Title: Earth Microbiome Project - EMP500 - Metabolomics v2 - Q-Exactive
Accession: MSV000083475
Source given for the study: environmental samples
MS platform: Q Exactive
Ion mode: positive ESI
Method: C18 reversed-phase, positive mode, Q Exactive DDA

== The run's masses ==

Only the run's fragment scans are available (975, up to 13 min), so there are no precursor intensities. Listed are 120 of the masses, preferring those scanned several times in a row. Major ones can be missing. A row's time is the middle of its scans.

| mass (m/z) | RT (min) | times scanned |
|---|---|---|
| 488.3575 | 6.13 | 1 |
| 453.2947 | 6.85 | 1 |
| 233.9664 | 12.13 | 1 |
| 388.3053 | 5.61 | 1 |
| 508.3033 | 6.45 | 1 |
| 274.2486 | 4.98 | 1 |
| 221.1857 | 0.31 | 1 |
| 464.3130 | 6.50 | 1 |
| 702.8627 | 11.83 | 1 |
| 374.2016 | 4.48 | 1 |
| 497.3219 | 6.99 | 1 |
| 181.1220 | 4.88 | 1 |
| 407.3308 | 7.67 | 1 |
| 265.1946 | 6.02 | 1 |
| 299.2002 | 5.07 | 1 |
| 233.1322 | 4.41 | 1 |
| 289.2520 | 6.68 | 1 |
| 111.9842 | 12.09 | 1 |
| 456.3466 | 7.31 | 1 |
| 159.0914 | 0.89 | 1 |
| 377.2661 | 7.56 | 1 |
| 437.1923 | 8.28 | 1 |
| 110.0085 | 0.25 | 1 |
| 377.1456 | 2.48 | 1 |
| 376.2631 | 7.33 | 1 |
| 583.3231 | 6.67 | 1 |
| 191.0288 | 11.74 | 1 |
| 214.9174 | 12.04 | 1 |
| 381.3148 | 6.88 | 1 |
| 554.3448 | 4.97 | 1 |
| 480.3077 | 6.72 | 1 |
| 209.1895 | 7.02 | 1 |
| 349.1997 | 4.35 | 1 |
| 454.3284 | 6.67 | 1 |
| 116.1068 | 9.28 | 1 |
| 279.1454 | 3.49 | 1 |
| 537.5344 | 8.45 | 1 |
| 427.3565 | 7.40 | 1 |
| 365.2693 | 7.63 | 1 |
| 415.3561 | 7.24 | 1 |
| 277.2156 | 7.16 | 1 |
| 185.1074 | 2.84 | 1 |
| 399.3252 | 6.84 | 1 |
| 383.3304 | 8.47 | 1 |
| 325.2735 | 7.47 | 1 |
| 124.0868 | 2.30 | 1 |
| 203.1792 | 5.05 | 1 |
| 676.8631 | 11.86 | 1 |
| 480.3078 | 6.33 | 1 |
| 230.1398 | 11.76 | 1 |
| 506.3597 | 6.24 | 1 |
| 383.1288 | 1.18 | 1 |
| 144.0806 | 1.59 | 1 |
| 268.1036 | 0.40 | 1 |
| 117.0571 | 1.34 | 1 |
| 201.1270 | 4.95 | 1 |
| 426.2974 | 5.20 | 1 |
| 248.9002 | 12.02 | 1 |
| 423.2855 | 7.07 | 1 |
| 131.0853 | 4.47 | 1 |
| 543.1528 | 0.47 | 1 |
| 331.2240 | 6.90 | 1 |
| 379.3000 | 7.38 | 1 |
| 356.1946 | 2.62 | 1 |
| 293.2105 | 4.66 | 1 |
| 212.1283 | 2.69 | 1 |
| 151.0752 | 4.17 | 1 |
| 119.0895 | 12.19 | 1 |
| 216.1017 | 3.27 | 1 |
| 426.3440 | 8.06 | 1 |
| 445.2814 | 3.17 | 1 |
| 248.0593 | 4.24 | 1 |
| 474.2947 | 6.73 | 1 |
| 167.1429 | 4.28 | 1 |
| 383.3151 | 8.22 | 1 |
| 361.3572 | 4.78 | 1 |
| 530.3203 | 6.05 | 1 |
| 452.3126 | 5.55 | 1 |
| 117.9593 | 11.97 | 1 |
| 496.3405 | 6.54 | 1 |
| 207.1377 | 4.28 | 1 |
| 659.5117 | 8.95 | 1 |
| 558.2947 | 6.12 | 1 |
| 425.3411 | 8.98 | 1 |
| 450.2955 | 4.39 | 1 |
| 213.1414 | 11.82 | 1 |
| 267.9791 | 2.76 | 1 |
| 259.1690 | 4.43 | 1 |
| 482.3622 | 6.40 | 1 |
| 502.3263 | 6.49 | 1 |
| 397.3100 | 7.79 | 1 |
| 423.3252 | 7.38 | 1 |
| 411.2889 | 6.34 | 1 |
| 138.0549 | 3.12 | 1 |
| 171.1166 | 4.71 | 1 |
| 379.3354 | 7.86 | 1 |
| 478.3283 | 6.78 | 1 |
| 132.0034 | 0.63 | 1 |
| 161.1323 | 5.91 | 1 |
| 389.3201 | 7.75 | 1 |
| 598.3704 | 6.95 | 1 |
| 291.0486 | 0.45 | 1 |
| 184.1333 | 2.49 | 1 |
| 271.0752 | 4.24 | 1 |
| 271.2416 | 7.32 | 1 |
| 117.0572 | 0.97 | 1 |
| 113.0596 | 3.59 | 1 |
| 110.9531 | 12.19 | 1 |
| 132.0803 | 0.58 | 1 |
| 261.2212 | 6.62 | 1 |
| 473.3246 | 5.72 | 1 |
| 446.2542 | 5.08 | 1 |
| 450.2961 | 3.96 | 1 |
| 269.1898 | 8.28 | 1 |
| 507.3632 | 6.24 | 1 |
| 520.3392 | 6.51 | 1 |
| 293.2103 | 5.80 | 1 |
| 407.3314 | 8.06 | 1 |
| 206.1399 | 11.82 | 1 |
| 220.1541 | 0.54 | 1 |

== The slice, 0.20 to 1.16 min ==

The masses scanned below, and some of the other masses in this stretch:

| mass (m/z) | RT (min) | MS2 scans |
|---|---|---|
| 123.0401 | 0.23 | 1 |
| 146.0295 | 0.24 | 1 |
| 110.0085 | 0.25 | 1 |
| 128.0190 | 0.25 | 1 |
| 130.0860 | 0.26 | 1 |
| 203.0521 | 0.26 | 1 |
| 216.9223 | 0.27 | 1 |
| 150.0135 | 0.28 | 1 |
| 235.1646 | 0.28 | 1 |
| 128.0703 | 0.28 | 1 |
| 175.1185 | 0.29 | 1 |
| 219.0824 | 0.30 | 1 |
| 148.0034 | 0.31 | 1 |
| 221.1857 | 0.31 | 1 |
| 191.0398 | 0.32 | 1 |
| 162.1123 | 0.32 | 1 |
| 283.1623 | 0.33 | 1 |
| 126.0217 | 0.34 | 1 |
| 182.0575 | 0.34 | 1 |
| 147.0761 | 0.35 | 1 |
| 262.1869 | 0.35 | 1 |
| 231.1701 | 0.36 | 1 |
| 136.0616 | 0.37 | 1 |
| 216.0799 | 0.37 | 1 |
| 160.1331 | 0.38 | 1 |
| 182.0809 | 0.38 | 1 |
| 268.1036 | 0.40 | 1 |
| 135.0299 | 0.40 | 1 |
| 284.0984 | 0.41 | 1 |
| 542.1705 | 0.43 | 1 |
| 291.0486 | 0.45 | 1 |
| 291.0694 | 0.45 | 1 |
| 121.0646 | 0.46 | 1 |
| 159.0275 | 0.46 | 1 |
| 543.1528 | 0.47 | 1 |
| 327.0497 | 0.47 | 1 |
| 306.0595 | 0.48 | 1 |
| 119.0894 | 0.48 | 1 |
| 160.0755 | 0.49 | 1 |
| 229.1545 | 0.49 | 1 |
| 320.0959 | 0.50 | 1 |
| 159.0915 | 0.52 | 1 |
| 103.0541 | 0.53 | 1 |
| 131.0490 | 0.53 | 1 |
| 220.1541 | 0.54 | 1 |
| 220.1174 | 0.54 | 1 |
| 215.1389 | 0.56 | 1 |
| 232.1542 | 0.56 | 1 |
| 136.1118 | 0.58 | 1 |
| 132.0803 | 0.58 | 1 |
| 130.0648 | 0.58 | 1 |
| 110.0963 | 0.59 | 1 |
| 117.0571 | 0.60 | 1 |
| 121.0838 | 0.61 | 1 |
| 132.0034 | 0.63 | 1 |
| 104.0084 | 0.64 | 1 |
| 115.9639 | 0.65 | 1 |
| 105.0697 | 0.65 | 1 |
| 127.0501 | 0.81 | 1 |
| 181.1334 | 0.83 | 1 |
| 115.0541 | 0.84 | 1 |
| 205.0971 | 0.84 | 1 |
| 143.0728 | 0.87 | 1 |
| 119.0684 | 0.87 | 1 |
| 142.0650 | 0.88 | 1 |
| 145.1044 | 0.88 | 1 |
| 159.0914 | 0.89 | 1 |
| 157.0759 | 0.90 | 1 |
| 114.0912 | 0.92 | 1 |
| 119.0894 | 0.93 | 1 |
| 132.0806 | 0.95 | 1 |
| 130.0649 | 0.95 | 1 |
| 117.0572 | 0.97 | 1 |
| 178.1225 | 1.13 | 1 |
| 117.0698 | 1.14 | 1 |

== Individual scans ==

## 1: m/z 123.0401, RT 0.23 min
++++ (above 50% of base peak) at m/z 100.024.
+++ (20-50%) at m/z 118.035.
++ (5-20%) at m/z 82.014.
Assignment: Probably not a sample metabolite as such: magnesium adduct ion, MgC4H7N2O+.

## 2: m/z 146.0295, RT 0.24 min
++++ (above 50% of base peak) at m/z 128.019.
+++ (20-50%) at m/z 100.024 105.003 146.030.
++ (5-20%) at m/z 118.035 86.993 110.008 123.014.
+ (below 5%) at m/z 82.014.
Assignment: Probably not a sample metabolite as such: magnesium adduct ion, MgC3H8NO4+.

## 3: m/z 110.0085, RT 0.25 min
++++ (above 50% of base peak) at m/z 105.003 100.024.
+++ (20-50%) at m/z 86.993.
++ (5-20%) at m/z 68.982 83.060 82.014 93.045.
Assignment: Probably not a sample metabolite as such: magnesium adduct ion, MgC3H4NO2+.

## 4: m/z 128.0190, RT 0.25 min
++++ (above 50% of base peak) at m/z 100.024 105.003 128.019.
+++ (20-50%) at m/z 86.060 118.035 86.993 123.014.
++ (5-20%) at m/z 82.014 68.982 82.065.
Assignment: Probably not a sample metabolite as such: magnesium adduct ion, MgC3H6NO3+.

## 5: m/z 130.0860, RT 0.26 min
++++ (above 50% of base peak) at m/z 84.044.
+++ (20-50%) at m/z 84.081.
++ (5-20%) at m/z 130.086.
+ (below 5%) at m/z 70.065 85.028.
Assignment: [M+H]+ of C6H11NO2; best candidate, uncertain: Pipecolic acid, O=C(O)C1CCCCN1.
Peak assignments:
- 70.065 C4H8N+ loss of C2H4O2
- 84.044 C4H6NO+ loss of C2H6O
- 84.081 C5H10N+ loss of CH2O2
- 85.028 C4H5O2+ loss of C2H7N
- 130.086 C6H12NO2+ (precursor)
Candidates for C6H11NO2 [M+H]+, with the chance of each:
- Pipecolic acid, O=C(O)C1CCCCN1 (0.69)
- not listed (0.31)

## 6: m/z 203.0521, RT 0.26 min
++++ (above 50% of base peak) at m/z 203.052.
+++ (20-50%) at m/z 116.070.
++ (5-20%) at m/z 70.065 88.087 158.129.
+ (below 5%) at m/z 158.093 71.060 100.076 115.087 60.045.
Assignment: Low-mass fragments fit 71.060 C3H7N2+. No formula scored well. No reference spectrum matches.

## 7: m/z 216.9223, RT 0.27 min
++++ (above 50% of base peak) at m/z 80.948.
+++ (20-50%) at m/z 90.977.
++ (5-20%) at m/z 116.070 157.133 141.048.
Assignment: Probably not a sample metabolite as such: salt cluster ion, C2O2ClF3Na3+.

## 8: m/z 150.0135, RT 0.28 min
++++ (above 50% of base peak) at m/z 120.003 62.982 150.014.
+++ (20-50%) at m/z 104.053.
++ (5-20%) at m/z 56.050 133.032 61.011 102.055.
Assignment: Losses from the precursor: CH2O to 120.003. No formula scored well. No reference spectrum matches.

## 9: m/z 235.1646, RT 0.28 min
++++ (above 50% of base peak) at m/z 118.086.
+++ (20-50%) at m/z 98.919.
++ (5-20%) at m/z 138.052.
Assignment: Tentative composition C10H23N2O4+.
Peak assignments:
- 118.086 C5H12NO2+ loss of C5H11NO2

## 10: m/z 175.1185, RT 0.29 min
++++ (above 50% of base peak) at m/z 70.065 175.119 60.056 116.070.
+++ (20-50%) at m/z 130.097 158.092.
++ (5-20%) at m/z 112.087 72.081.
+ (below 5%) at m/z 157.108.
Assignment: Arginine, C6H14N4O2, [M+H]+, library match (level 2). SMILES N=C(N)NCCCC(N)C(=O)O.
Peak assignments:
- 70.065 C4H8N+ loss of C2H7N3O2
- 72.081 C4H10N+ loss of C2H5N3O2
- 112.087 C5H10N3+ loss of CH5NO2
- 116.070 C5H10NO2+ loss of CH5N3
- 130.097 C5H12N3O+ loss of CH3NO
- 157.108 C6H13N4O+ loss of H2O
- 158.092 C6H12N3O2+ loss of NH3
- 175.119 C6H15N4O2+ (precursor)

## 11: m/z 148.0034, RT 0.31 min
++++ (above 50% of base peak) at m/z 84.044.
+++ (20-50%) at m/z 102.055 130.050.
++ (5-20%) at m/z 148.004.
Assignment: Tentative composition C2H7NNaO3S+. Another ion of the same compound would help confirm this. Some main peaks are unassigned, so the spectrum may be mixed.

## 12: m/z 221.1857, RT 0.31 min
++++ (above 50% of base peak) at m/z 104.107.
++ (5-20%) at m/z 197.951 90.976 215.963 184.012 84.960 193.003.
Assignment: Tentative composition C10H25N2O3+. Another ion of the same compound would help confirm this.
Peak assignments:
- 104.107 C5H14NO+ loss of C5H11NO2

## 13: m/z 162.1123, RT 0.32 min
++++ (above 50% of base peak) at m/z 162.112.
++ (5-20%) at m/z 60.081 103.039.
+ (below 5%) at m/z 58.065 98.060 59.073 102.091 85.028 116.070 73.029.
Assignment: Ion formula C7H16NO3+; adduct and structure open.
Peak assignments:
- 58.065 C3H8N+ loss of C4H8O3
- 60.081 C3H10N+ loss of C4H6O3
- 73.029 C3H5O2+ loss of C4H11NO
- 85.028 C4H5O2+
- 98.060 C5H8NO+
- 102.091 C5H12NO+ loss of C2H4O2
- 103.039 C4H7O3+ loss of C3H9N
- 116.070 C5H10NO2+ loss of C2H6O
- 162.112 C7H16NO3+ (precursor)

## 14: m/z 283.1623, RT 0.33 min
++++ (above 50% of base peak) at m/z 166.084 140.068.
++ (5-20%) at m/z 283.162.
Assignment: Tentative composition C12H24N2NaO4+. Another ion of the same compound would help confirm this.
Peak assignments:
- 140.068 C5H11NNaO2+ loss of C7H13NO2
- 166.084 C7H13NNaO2+ loss of C5H11NO2
- 283.162 C12H24N2NaO4+ (precursor)

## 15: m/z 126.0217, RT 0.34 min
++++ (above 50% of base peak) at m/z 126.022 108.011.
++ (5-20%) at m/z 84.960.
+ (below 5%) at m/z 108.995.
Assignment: [M+H]+ of C2H7NO3S: Taurine, NCCS(=O)(=O)O, or an isomer much like it. Likely class: Organic sulfonic acids and derivatives.
Peak assignments:
- 108.011 C2H6NO2S+ loss of H2O
- 108.995 C2H5O3S+ loss of NH3
- 126.022 C2H8NO3S+ (precursor)
Candidates for C2H7NO3S [M+H]+, with the chance of each:
- Taurine, NCCS(=O)(=O)O (0.47)
- not listed (0.53)

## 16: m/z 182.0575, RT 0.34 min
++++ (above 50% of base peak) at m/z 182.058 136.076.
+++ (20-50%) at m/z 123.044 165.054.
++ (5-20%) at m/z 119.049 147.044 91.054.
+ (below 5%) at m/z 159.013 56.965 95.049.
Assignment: Ion formula C10H9NNaO+; adduct and structure open. Another ion of the same compound would help confirm this.

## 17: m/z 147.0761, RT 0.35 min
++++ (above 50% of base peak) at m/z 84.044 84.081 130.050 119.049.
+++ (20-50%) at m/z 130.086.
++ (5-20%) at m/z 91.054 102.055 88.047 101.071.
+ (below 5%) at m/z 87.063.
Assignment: Likely Glutamine, NC(=O)CCC(N)C(=O)O (C5H10N2O3, [M+H]+).

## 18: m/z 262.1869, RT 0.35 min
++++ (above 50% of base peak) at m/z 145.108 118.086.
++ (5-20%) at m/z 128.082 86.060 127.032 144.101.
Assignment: Ranked ion formulas (unconfirmed): C10H24N5O3+ 0.74. The first would be C10H23N5O3 as [M+H]+. Assuming C10H24N5O3+: assigned ions: 145.108 C5H13N4O+, 144.101 C7H14NO2+, 128.082 C5H10N3O+, 118.086 C5H12NO2+, 86.060 C4H8NO+. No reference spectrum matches.

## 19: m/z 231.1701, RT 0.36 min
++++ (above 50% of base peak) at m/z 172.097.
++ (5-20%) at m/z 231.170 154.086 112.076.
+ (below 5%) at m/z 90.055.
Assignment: Ion formula C11H23N2O3+; adduct and structure open.
Peak assignments:
- 90.055 C3H8NO2+ loss of C8H15NO
- 112.076 C6H10NO+ loss of C5H13NO2
- 154.086 C8H12NO2+
- 172.097 C8H14NO3+ loss of C3H9N
- 231.170 C11H23N2O3+ (precursor)

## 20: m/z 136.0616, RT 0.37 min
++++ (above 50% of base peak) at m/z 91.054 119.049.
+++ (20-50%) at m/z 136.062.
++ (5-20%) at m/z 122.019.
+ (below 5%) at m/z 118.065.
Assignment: Ion formula C5H6N5+; adduct and structure open. Some main peaks are unassigned, so the spectrum may be mixed.

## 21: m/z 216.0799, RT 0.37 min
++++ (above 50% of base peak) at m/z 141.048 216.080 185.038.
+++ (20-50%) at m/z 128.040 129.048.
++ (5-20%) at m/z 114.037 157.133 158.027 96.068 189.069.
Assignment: [M+H]+ of C8H13N3O2S; a weak lead is Ovothiol B, CNC(Cc1c(S)ncn1C)C(=O)O or something close to it.
Peak assignments:
- 114.037 C5H8NS+ loss of C3H6N2O2
- 129.048 C5H9N2S+ loss of C3H5NO2
- 141.048 C6H9N2S+ loss of C2H5NO2
- 158.027 C6H8NO2S+ loss of C2H6N2
- 185.038 C7H9N2O2S+ loss of CH5N
- 189.069 C7H13N2O2S+ loss of HCN
- 216.080 C8H14N3O2S+ (precursor)
Candidates for C8H13N3O2S [M+H]+, with the chance of each:
- Ovothiol B, CNC(Cc1c(S)ncn1C)C(=O)O (0.38)
- not listed (0.62)

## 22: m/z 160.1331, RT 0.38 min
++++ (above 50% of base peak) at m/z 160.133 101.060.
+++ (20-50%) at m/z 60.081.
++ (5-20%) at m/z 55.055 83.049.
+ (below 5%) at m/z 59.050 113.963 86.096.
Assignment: Ion formula C8H18NO2+; adduct and structure open.
Peak assignments:
- 55.055 C4H7+ loss of C4H11NO2
- 59.050 C3H7O+ loss of C5H11NO
- 60.081 C3H10N+ loss of C5H8O2
- 83.049 C5H7O+
- 86.096 C5H12N+ loss of C3H6O2
- 101.060 C5H9O2+ loss of C3H9N
- 160.133 C8H18NO2+ (precursor)

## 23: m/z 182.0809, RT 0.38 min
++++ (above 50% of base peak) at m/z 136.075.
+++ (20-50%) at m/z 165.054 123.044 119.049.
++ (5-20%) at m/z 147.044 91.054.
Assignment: Putatively Tyrosine (C9H11NO3, [M+H]+): NC(Cc1ccc(O)cc1)C(=O)O.
Peak assignments:
- 91.054 C7H7+ loss of C2H5NO3
- 119.049 C8H7O+ loss of CH5NO2
- 123.044 C7H7O2+ loss of C2H5NO
- 136.075 C8H10NO+ loss of CH2O2
- 147.044 C9H7O2+ loss of H2O + NH3
- 165.054 C9H9O3+ loss of NH3

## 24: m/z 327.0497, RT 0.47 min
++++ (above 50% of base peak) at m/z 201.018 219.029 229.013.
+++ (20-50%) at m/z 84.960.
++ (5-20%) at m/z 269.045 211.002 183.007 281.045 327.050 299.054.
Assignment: Reads as metal adduct ion.

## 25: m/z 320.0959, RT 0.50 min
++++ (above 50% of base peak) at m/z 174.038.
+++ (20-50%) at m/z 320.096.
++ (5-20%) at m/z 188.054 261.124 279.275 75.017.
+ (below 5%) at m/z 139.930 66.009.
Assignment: [M+Na]+ of C11H15N5O5; a weak lead is 2-O-Methylguanosine, COC1C(O)C(CO)OC1n1cnc2c(=O)[nH]c(N)nc21 or something close to it.
Peak assignments:
- 174.038 C5H5N5NaO+ loss of C6H10O4
- 188.054 C6H7N5NaO+ loss of C5H8O4
- 320.096 C11H15N5NaO5+ (precursor)
Candidates for C11H15N5O5 [M+Na]+, with the chance of each:
- 2-O-Methylguanosine, COC1C(O)C(CO)OC1n1cnc2c(=O)[nH]c(N)nc21 (0.24)
- CC1(O)C(O)C(CO)OC1n1cnc2c(=O)[nH]c(N)nc21 (0.11)
- 3'-O-Methylguanosine, COC1C(CO)OC(n2cnc3c(=O)nc(N)[nH]c32)C1O (0.08)
- not listed (0.57)

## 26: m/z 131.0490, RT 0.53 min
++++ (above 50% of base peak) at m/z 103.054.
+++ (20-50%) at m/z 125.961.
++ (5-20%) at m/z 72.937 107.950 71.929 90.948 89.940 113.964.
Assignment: Putatively Cinnamic acid (C9H8O2, [M+H-H2O]+): O=C(O)C=Cc1ccccc1.
Peak assignments:
- 103.054 C8H7+ loss of CO

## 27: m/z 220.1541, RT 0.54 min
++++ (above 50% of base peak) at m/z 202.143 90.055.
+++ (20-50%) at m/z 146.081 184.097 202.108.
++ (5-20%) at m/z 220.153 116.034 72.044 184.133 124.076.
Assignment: C10H22NO4+; most likely C10H21NO4 as [M+H]+. No structure assigned.
Peak assignments:
- 72.044 C3H6NO+ loss of C7H16O3
- 90.055 C3H8NO2+ loss of C7H14O2
- 116.034 C4H6NO3+
- 124.076 C7H10NO+
- 146.081 C6H12NO3+ loss of C4H10O
- 184.133 C10H18NO2+ loss of 2 H2O
- 202.143 C10H20NO3+ loss of H2O
- 220.153 C10H22NO4+ (precursor)

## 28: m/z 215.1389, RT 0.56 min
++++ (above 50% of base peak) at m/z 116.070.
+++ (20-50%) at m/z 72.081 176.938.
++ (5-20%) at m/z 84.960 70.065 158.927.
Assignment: C10H19N2O3+; most likely C10H18N2O3 as [M+H]+. No structure assigned.
Peak assignments:
- 70.065 C4H8N+ loss of C6H11NO3
- 72.081 C4H10N+ loss of C6H9NO3
- 116.070 C5H10NO2+ loss of C5H9NO
Candidates for C10H18N2O3 [M+H]+, with the chance of each:
- Valylproline, CC(C)C(N)C(=O)N1CCCC1C(=O)O (0.13)
- 1-[(2S)-2-aminopentanoyl]pyrrolidine-2-carboxylic acid, CCCC(N)C(=O)N1CCCC1C(=O)O (in silico) (0.05)
- not listed (0.82)

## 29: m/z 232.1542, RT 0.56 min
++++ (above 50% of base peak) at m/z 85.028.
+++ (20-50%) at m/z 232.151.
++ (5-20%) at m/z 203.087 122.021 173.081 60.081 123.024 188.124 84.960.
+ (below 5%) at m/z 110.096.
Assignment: Fragments are those of a acylcarnitine. Mass fits CAR 4:0, C11H21NO4, as [M+H]+. Branching and the place of the chain on the backbone are not determined.
Peak assignments:
- 60.081 C3H10N+ loss of C8H12O4
- 85.028 C4H5O2+ loss of C7H17NO2
- 110.096 C7H12N+ loss of C4H10O4
- 173.081 C8H13O4+ loss of C3H9N

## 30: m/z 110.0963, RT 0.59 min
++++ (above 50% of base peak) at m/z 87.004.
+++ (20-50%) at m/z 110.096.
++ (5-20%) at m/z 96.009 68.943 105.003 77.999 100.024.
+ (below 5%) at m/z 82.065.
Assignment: Ion formula C7H12N+; adduct and structure open. Another ion of the same compound would help confirm this. Some main peaks are unassigned, so the spectrum may be mixed.

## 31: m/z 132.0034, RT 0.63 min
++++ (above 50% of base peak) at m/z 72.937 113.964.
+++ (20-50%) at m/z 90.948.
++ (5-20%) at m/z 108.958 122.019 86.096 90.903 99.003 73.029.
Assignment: No formula scored well. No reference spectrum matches.

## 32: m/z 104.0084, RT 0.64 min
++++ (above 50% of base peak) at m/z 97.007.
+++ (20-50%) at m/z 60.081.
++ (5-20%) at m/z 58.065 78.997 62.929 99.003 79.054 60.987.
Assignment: No formula scored well. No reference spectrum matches.

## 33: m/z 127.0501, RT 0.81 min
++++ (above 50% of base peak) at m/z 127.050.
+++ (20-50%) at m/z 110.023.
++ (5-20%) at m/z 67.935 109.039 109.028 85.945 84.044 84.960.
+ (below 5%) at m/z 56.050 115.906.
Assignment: C5H7N2O2+; most likely C5H6N2O2 as [M+H]+. No structure assigned.
Peak assignments:
- 56.050 C3H6N+ loss of C2HNO2
- 84.044 C4H6NO+ loss of HNCO
- 109.039 C5H5N2O+ loss of H2O
- 110.023 C5H4NO2+ loss of NH3
- 127.050 C5H7N2O2+ (precursor)
Candidates for C5H6N2O2 [M+H]+, with the chance of each:
- Thymine, Cc1cnc(O)nc1O (0.37)
- 6-methyl-1H-pyrimidine-2,4-dione, Cc1cc(=O)[nH]c(=O)[nH]1 (0.04)
- not listed (0.59)

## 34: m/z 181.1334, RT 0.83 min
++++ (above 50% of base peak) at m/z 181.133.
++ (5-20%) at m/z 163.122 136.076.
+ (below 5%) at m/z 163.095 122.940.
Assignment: C10H17N2O+; most likely C10H16N2O as [M+H]+. No structure assigned.
Peak assignments:
- 136.076 C8H10NO+ loss of C2H7N
- 163.122 C10H15N2+ loss of H2O
- 181.133 C10H17N2O+ (precursor)
Candidates for C10H16N2O [M+H]+, with the chance of each:
- CCc1c(C)nc2n1CCCC2O (in silico) (0.06)
- 2-(2-amino-4,6-dimethyl-3-pyridinyl)propan-2-ol, Cc1cc(C)c(C(C)(C)O)c(N)n1 (0.04)
- not listed (0.90)

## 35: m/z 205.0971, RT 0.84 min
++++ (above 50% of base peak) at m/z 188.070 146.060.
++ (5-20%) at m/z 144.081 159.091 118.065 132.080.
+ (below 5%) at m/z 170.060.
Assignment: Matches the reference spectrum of Tryptophan. Formula C11H12N2O2, ion [M+H]+, structure NC(Cc1c[nH]c2ccccc12)C(=O)O. Alternative with the same formula: O=C(O)CNCc1c[nH]c2ccccc12.
Peak assignments:
- 118.065 C8H8N+ loss of C3H5NO2
- 132.080 C9H10N+ loss of C2H3NO2
- 144.081 C10H10N+ loss of CH3NO2
- 146.060 C9H8NO+ loss of C2H5NO
- 159.091 C10H11N2+ loss of CH2O2
- 170.060 C11H8NO+ loss of H2O + NH3
- 188.070 C11H10NO2+ loss of NH3

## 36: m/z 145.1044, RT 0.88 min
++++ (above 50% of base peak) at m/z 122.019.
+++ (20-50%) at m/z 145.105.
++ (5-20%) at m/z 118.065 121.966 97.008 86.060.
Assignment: No formula scored well. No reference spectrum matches.

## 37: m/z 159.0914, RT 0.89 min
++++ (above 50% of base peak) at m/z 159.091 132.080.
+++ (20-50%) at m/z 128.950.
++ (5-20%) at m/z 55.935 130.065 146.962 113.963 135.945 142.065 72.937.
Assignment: Ion formula C10H11N2+; adduct and structure open.
Peak assignments:
- 130.065 C9H8N+ loss of CH3N
- 132.080 C9H10N+ loss of HCN
- 142.065 C10H8N+ loss of NH3
- 159.091 C10H11N2+ (precursor)

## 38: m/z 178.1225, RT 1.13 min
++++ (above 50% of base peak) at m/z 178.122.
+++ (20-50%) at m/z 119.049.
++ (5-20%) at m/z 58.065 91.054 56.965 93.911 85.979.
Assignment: Ion formula C11H16NO+; adduct and structure open.
Peak assignments:
- 58.065 C3H8N+ loss of C8H8O
- 91.054 C7H7+ loss of C4H9NO
- 119.049 C8H7O+ loss of C3H9N
- 178.122 C11H16NO+ (precursor)
Candidates for C11H16NO [M]+, with the chance of each:
- (3-formylphenyl)methyl-trimethylazanium, C[N+](C)(C)Cc1cccc(C=O)c1 (0.34)
- (2-formylphenyl)methyl-trimethylazanium, C[N+](C)(C)Cc1ccccc1C=O (0.27)
- trimethyl(phenacyl)azanium, C[N+](C)(C)CC(=O)c1ccccc1 (0.16)
- (4-formylphenyl)methyl-trimethylazanium, C[N+](C)(C)Cc1ccc(C=O)cc1 (0.04)
- not listed (0.19)

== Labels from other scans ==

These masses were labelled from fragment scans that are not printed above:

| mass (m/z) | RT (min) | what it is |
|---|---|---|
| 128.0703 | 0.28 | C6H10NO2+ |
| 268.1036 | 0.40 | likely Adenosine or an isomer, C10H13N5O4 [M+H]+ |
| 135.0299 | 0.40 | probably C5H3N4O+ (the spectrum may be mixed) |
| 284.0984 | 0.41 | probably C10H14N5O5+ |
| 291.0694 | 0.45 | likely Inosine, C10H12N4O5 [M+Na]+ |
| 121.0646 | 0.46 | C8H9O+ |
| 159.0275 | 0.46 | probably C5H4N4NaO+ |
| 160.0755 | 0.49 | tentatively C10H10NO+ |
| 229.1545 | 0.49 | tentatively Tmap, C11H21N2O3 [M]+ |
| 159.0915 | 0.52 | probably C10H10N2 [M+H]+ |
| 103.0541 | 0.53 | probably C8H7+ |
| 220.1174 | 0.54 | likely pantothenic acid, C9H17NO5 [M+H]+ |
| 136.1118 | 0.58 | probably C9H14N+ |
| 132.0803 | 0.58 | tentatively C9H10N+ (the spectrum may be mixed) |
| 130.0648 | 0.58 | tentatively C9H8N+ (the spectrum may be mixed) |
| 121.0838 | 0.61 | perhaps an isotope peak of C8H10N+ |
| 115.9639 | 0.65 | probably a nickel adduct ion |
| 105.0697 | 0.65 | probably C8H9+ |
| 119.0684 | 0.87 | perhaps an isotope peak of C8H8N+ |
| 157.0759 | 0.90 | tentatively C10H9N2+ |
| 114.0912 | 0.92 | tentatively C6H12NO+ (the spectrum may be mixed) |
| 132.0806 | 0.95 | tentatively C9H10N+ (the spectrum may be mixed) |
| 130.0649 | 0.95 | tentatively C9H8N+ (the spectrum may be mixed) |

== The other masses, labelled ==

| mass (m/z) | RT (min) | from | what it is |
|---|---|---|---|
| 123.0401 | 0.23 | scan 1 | probably a magnesium adduct ion |
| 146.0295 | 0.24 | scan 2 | probably a magnesium adduct ion |
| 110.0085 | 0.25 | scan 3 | probably a magnesium adduct ion |
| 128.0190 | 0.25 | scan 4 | probably a magnesium adduct ion |
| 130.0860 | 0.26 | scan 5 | tentatively Pipecolic acid, C6H11NO2 [M+H]+ |
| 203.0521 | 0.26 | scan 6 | unknown |
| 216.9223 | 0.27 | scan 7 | probably a salt cluster ion |
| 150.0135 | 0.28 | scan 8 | unknown |
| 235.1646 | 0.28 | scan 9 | tentatively C10H23N2O4+ |
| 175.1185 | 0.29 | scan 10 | putatively Arginine, C6H14N4O2 [M+H]+ |
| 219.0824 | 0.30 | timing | probably [M+2Na-H]+ of the molecule that gives 175.1185 (putatively Arginine) |
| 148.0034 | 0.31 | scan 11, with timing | probably [M+Na]+ of the molecule that gives 126.0217 (Taurine or an isomer) |
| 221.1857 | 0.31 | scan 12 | tentatively C10H25N2O3+ |
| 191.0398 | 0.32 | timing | probably [M+2Na-H]+ of the molecule that gives 147.0761 (likely Glutamine) |
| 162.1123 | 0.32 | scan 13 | C7H16NO3+ |
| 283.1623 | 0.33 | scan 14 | tentatively C12H24N2NaO4+ |
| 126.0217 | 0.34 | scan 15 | Taurine or an isomer, C2H7NO3S [M+H]+ |
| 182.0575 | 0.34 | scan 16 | probably C10H9NNaO+ |
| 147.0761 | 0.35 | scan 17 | likely Glutamine, C5H10N2O3 [M+H]+ |
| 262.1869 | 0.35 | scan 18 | unknown |
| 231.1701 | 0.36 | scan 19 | C11H23N2O3+ |
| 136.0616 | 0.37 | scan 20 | probably C5H6N5+ (the spectrum may be mixed) |
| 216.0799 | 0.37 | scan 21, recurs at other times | tentatively Ovothiol B or an isomer, C8H13N3O2S [M+H]+ (perhaps background, or a peak's tail) |
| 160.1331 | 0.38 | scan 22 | C8H18NO2+ |
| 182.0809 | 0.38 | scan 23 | putatively Tyrosine, C9H11NO3 [M+H]+ |
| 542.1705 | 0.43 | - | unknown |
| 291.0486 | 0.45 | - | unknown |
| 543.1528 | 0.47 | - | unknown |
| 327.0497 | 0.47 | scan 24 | probably a metal adduct ion |
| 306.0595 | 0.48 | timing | probably [M+K]+ of the molecule that gives 268.1036 (likely Adenosine or an isomer) |
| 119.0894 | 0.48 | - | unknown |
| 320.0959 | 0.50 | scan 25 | tentatively 2-O-Methylguanosine or an isomer, C11H15N5O5 [M+Na]+ |
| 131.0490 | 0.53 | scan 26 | putatively Cinnamic acid, C9H8O2 [M+H-H2O]+ |
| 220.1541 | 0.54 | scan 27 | probably C10H21NO4 [M+H]+ |
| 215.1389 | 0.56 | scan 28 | probably C10H18N2O3 [M+H]+ |
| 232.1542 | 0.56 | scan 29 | CAR 4:0, C11H21NO4 [M+H]+ |
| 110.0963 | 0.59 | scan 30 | probably C7H12N+ (the spectrum may be mixed) |
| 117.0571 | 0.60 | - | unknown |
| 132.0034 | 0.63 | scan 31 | unknown |
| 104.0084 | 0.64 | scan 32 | unknown |
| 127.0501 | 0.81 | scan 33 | probably C5H6N2O2 [M+H]+ |
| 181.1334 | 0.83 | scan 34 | probably C10H16N2O [M+H]+ |
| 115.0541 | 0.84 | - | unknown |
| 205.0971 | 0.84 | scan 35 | putatively Tryptophan or an isomer, C11H12N2O2 [M+H]+ |
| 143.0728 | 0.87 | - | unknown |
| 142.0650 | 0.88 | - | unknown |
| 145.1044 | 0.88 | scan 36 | unknown |
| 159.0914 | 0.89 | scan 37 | C10H11N2+ |
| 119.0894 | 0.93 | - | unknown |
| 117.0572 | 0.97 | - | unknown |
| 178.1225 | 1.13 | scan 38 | C11H16NO+ |
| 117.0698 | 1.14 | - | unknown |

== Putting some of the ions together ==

- At 0.29 min, 2 masses probably come from one molecule, putatively Arginine (C6H14N4O2): 175.1185 [M+H]+ and 219.0824 [M+2Na-H]+.
- At 0.34 min, 2 masses probably come from one molecule, Taurine or an isomer (C2H7NO3S): 126.0217 [M+H]+ and 148.0034 [M+Na]+.
- At 0.35 min, 2 masses probably come from one molecule, likely Glutamine (C5H10N2O3): 147.0761 [M+H]+ and 191.0398 [M+2Na-H]+.
- At 0.40 min, 2 masses probably come from one molecule, likely Adenosine or an isomer (C10H13N5O4): 268.1036 [M+H]+ and 306.0595 [M+K]+.